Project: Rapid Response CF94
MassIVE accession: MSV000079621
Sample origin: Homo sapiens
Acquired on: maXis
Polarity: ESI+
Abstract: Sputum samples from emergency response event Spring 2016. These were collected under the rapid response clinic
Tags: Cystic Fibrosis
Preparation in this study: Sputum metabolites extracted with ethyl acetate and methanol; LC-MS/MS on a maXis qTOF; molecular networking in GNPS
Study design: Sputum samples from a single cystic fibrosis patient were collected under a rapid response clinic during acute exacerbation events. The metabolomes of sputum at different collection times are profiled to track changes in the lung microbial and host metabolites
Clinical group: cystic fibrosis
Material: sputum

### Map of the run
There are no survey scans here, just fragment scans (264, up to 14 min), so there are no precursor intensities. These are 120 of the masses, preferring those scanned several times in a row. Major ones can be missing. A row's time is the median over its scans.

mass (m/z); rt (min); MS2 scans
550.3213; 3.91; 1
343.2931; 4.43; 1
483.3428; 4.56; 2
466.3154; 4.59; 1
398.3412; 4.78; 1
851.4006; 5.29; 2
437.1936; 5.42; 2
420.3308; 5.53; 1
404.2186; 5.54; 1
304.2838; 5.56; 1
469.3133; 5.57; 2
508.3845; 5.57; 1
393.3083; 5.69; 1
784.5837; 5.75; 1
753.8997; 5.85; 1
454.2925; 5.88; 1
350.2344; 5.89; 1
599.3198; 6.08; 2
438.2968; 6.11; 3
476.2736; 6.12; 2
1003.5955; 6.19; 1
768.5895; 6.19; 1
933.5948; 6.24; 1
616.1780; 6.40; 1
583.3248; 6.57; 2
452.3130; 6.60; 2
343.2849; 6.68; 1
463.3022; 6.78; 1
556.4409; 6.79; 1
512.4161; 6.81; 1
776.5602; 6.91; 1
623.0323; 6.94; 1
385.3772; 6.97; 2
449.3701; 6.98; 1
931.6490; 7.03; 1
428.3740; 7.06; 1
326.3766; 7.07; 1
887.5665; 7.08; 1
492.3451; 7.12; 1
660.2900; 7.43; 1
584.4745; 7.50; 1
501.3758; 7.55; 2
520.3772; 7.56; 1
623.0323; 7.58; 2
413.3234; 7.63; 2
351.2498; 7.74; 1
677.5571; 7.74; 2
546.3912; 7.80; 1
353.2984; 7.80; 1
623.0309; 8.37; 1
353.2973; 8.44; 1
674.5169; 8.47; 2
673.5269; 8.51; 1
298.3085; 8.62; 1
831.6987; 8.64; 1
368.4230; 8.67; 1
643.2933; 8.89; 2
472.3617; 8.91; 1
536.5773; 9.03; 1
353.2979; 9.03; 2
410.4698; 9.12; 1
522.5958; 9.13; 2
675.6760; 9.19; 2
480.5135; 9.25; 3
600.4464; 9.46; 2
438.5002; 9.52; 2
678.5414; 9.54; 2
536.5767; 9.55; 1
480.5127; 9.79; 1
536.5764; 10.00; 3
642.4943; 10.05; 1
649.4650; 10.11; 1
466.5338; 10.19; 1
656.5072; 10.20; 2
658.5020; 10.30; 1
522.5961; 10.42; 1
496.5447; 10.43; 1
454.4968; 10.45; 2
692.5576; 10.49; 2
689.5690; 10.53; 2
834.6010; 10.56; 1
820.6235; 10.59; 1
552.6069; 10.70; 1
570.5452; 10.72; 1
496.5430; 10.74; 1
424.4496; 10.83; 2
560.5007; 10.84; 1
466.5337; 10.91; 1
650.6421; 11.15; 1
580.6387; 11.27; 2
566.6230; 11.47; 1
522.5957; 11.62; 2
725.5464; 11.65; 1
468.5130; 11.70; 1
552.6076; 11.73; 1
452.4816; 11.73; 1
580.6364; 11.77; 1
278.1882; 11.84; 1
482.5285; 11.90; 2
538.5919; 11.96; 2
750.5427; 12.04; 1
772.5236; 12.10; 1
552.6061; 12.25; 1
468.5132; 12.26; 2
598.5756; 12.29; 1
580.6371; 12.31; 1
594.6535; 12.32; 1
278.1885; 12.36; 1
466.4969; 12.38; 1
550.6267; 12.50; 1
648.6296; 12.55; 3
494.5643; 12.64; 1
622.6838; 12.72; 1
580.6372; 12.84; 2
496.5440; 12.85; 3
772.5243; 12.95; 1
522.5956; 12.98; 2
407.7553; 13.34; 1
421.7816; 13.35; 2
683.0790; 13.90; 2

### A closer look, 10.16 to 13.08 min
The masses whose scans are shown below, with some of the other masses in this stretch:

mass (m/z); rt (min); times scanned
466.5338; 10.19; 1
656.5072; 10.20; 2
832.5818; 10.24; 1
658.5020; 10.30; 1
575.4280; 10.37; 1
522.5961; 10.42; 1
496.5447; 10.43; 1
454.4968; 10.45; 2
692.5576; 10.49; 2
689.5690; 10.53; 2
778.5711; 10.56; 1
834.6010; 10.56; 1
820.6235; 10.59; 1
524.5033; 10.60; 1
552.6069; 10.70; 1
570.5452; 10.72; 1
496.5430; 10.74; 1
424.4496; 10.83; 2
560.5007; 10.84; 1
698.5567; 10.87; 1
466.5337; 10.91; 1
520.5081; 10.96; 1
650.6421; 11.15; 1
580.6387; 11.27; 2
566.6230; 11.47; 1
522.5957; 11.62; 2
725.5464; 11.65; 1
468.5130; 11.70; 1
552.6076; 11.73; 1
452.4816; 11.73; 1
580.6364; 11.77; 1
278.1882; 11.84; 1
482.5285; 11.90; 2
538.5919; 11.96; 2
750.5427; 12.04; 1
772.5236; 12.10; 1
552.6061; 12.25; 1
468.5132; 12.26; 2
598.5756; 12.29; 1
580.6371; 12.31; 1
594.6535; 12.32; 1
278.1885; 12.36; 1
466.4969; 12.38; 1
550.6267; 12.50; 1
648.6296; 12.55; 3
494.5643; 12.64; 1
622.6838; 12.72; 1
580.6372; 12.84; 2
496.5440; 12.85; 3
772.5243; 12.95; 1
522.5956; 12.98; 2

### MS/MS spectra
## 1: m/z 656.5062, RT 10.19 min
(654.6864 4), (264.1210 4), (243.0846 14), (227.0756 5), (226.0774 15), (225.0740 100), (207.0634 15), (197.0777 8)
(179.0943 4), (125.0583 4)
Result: Best ion formula, uncertain: C37H70NO8+. This scan alone may not settle the call.

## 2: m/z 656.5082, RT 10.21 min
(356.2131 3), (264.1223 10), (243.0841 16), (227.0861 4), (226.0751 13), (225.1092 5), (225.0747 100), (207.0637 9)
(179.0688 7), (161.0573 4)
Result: C37H70NO8+; most likely C37H66O8 as [M+NH4]+. No structure assigned. Estimated probability 0.77. Class: Carboxylic acids and derivatives.
Peak formulas, by exact mass: 225.0747 C11H13O5+; 264.1223 C14H18NO4+

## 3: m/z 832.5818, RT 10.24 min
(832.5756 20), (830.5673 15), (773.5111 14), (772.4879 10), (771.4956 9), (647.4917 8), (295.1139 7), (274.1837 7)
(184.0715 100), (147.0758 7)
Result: Best ion formula, uncertain: C48H83NO8P+.

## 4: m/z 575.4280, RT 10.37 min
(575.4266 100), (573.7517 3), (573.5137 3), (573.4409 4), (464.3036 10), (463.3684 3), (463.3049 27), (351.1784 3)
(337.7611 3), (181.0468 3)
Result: Best ion formula, uncertain: C33H60NaO6+. Estimated probability 0.54.
Peak formulas, by exact mass: 181.0468 C7H10NaO4+; 351.1784 C17H28NaO6+; 463.3049 C25H44NaO6+; 575.4266 C33H60NaO6+ (precursor)

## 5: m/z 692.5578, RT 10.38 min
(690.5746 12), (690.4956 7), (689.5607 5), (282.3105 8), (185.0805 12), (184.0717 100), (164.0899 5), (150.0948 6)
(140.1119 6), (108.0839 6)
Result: Composition C38H79NO7P+; not identified further.

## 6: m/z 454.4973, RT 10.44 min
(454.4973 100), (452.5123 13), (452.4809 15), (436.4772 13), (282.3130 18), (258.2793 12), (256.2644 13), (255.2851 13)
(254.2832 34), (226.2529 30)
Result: Best ion formula, uncertain: C30H64NO+. This scan alone may not settle the call.

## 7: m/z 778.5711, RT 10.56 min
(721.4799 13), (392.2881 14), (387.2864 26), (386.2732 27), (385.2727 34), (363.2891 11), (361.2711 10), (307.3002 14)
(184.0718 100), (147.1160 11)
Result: Best ion formula, uncertain: C45H81NO7P+.

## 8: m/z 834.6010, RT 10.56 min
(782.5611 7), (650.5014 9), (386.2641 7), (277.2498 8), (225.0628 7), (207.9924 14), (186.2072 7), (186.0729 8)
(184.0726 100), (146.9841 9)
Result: Likely the lipid PC 40:6 (C48H84NO8P, [M+H]+). Estimated probability 0.74.
Peak formulas, by exact mass: 146.9841 C4H4O4P+; 207.9924 C9H5O4P+•

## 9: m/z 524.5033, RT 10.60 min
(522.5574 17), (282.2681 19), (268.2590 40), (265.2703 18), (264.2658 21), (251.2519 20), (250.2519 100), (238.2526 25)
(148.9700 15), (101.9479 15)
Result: Tentatively the lipid Cer 33:1;O2 (C33H65NO3, [M+H]+). Much of the strong signal is not assigned to this ion.

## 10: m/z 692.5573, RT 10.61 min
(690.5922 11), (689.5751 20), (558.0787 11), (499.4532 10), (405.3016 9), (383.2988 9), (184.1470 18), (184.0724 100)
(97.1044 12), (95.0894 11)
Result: Likely the lipid LPC 30:0 (C38H78NO7P, [M+H]+). Estimated probability 0.74.

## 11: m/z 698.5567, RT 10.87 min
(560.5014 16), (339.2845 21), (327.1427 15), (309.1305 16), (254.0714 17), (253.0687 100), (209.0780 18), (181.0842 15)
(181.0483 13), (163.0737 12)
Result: Best ion formula, uncertain: C40H76NO8+.

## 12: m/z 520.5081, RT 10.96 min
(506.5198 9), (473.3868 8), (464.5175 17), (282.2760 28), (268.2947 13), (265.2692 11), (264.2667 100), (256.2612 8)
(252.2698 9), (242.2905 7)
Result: Composition C34H66NO2+; not identified further.

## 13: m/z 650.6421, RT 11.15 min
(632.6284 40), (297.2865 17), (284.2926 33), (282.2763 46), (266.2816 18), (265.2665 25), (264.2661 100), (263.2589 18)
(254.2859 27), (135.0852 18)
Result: Best ion formula, uncertain: C42H84NO3+.

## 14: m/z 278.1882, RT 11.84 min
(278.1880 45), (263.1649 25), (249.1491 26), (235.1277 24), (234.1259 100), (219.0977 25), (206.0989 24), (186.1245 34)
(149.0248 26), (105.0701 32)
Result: Best ion formula, uncertain: C20H24N+. Much of the strong signal is not assigned to this ion.

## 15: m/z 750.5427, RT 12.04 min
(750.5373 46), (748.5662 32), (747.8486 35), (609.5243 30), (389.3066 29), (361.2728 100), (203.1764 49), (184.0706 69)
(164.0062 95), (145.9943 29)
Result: Best ion formula, uncertain: C43H77NO7P+.

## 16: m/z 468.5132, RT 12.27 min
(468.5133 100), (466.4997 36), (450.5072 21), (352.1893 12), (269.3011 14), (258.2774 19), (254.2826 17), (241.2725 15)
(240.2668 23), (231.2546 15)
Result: Best ion formula, uncertain: C31H66NO+.

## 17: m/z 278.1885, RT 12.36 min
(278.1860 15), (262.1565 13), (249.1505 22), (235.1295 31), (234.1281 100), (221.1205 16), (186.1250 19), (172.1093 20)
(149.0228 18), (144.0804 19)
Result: Best ion formula, uncertain: C20H24N+.

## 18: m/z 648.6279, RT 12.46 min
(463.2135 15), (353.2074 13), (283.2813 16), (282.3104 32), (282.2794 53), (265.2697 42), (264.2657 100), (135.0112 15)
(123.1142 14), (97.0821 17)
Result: Best ion formula, uncertain: C42H82NO3+. Much of the strong signal is not assigned to this ion.

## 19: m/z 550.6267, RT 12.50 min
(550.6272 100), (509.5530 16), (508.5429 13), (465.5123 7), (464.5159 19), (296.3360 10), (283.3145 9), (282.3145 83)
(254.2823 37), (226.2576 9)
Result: Best ion formula, uncertain: C38H80N+.

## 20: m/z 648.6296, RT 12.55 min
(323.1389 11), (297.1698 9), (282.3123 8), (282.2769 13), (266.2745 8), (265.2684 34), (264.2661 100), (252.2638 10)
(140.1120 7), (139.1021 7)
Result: Best ion formula, uncertain: C42H82NO3+.

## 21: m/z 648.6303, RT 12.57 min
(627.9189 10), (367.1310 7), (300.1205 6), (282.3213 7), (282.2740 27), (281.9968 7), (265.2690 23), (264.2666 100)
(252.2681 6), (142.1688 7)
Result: Composition C42H82NO3+; not identified further.

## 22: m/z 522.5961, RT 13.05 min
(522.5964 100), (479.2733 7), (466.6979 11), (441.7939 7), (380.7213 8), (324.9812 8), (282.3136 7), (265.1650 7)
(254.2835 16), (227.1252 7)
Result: Best ion formula, uncertain: C36H76N+.

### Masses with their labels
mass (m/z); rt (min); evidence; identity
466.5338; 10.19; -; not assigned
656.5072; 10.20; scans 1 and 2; probably C37H66O8 [M+NH4]+
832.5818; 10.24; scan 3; tentatively C48H83NO8P+
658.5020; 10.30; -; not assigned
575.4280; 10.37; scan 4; tentatively C33H60NaO6+
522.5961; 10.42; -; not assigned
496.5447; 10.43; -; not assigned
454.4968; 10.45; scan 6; tentatively C30H64NO+
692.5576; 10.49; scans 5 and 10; likely LPC 30:0, C38H78NO7P [M+H]+
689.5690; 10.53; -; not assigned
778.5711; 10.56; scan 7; tentatively C45H81NO7P+
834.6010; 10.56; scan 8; likely PC 40:6, C48H84NO8P [M+H]+
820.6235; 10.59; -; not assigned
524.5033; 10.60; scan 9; tentatively Cer 33:1;O2, C33H65NO3 [M+H]+ (the spectrum may be mixed)
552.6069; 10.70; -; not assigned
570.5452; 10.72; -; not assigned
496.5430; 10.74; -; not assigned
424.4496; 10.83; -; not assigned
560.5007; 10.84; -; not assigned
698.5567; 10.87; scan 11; tentatively C40H76NO8+
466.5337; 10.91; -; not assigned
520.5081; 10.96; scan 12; probably C34H66NO2+
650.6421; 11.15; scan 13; tentatively C42H84NO3+
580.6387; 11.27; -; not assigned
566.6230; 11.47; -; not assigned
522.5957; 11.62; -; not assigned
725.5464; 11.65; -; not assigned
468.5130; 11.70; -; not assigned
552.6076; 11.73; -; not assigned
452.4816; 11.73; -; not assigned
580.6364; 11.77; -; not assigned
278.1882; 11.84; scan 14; tentatively C20H24N+ (the spectrum may be mixed)
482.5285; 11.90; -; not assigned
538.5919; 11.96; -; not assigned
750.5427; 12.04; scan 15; tentatively C43H77NO7P+
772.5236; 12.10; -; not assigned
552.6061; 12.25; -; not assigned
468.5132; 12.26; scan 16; tentatively C31H66NO+
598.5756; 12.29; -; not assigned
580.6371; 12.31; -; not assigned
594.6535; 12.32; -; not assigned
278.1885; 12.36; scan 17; tentatively C20H24N+
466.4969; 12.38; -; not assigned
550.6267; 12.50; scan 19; tentatively C38H80N+
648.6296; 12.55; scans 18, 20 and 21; tentatively C42H82NO3+ (the spectrum may be mixed)
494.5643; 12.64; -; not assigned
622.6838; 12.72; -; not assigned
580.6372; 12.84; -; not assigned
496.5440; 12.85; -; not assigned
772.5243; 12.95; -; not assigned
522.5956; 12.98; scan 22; tentatively C36H76N+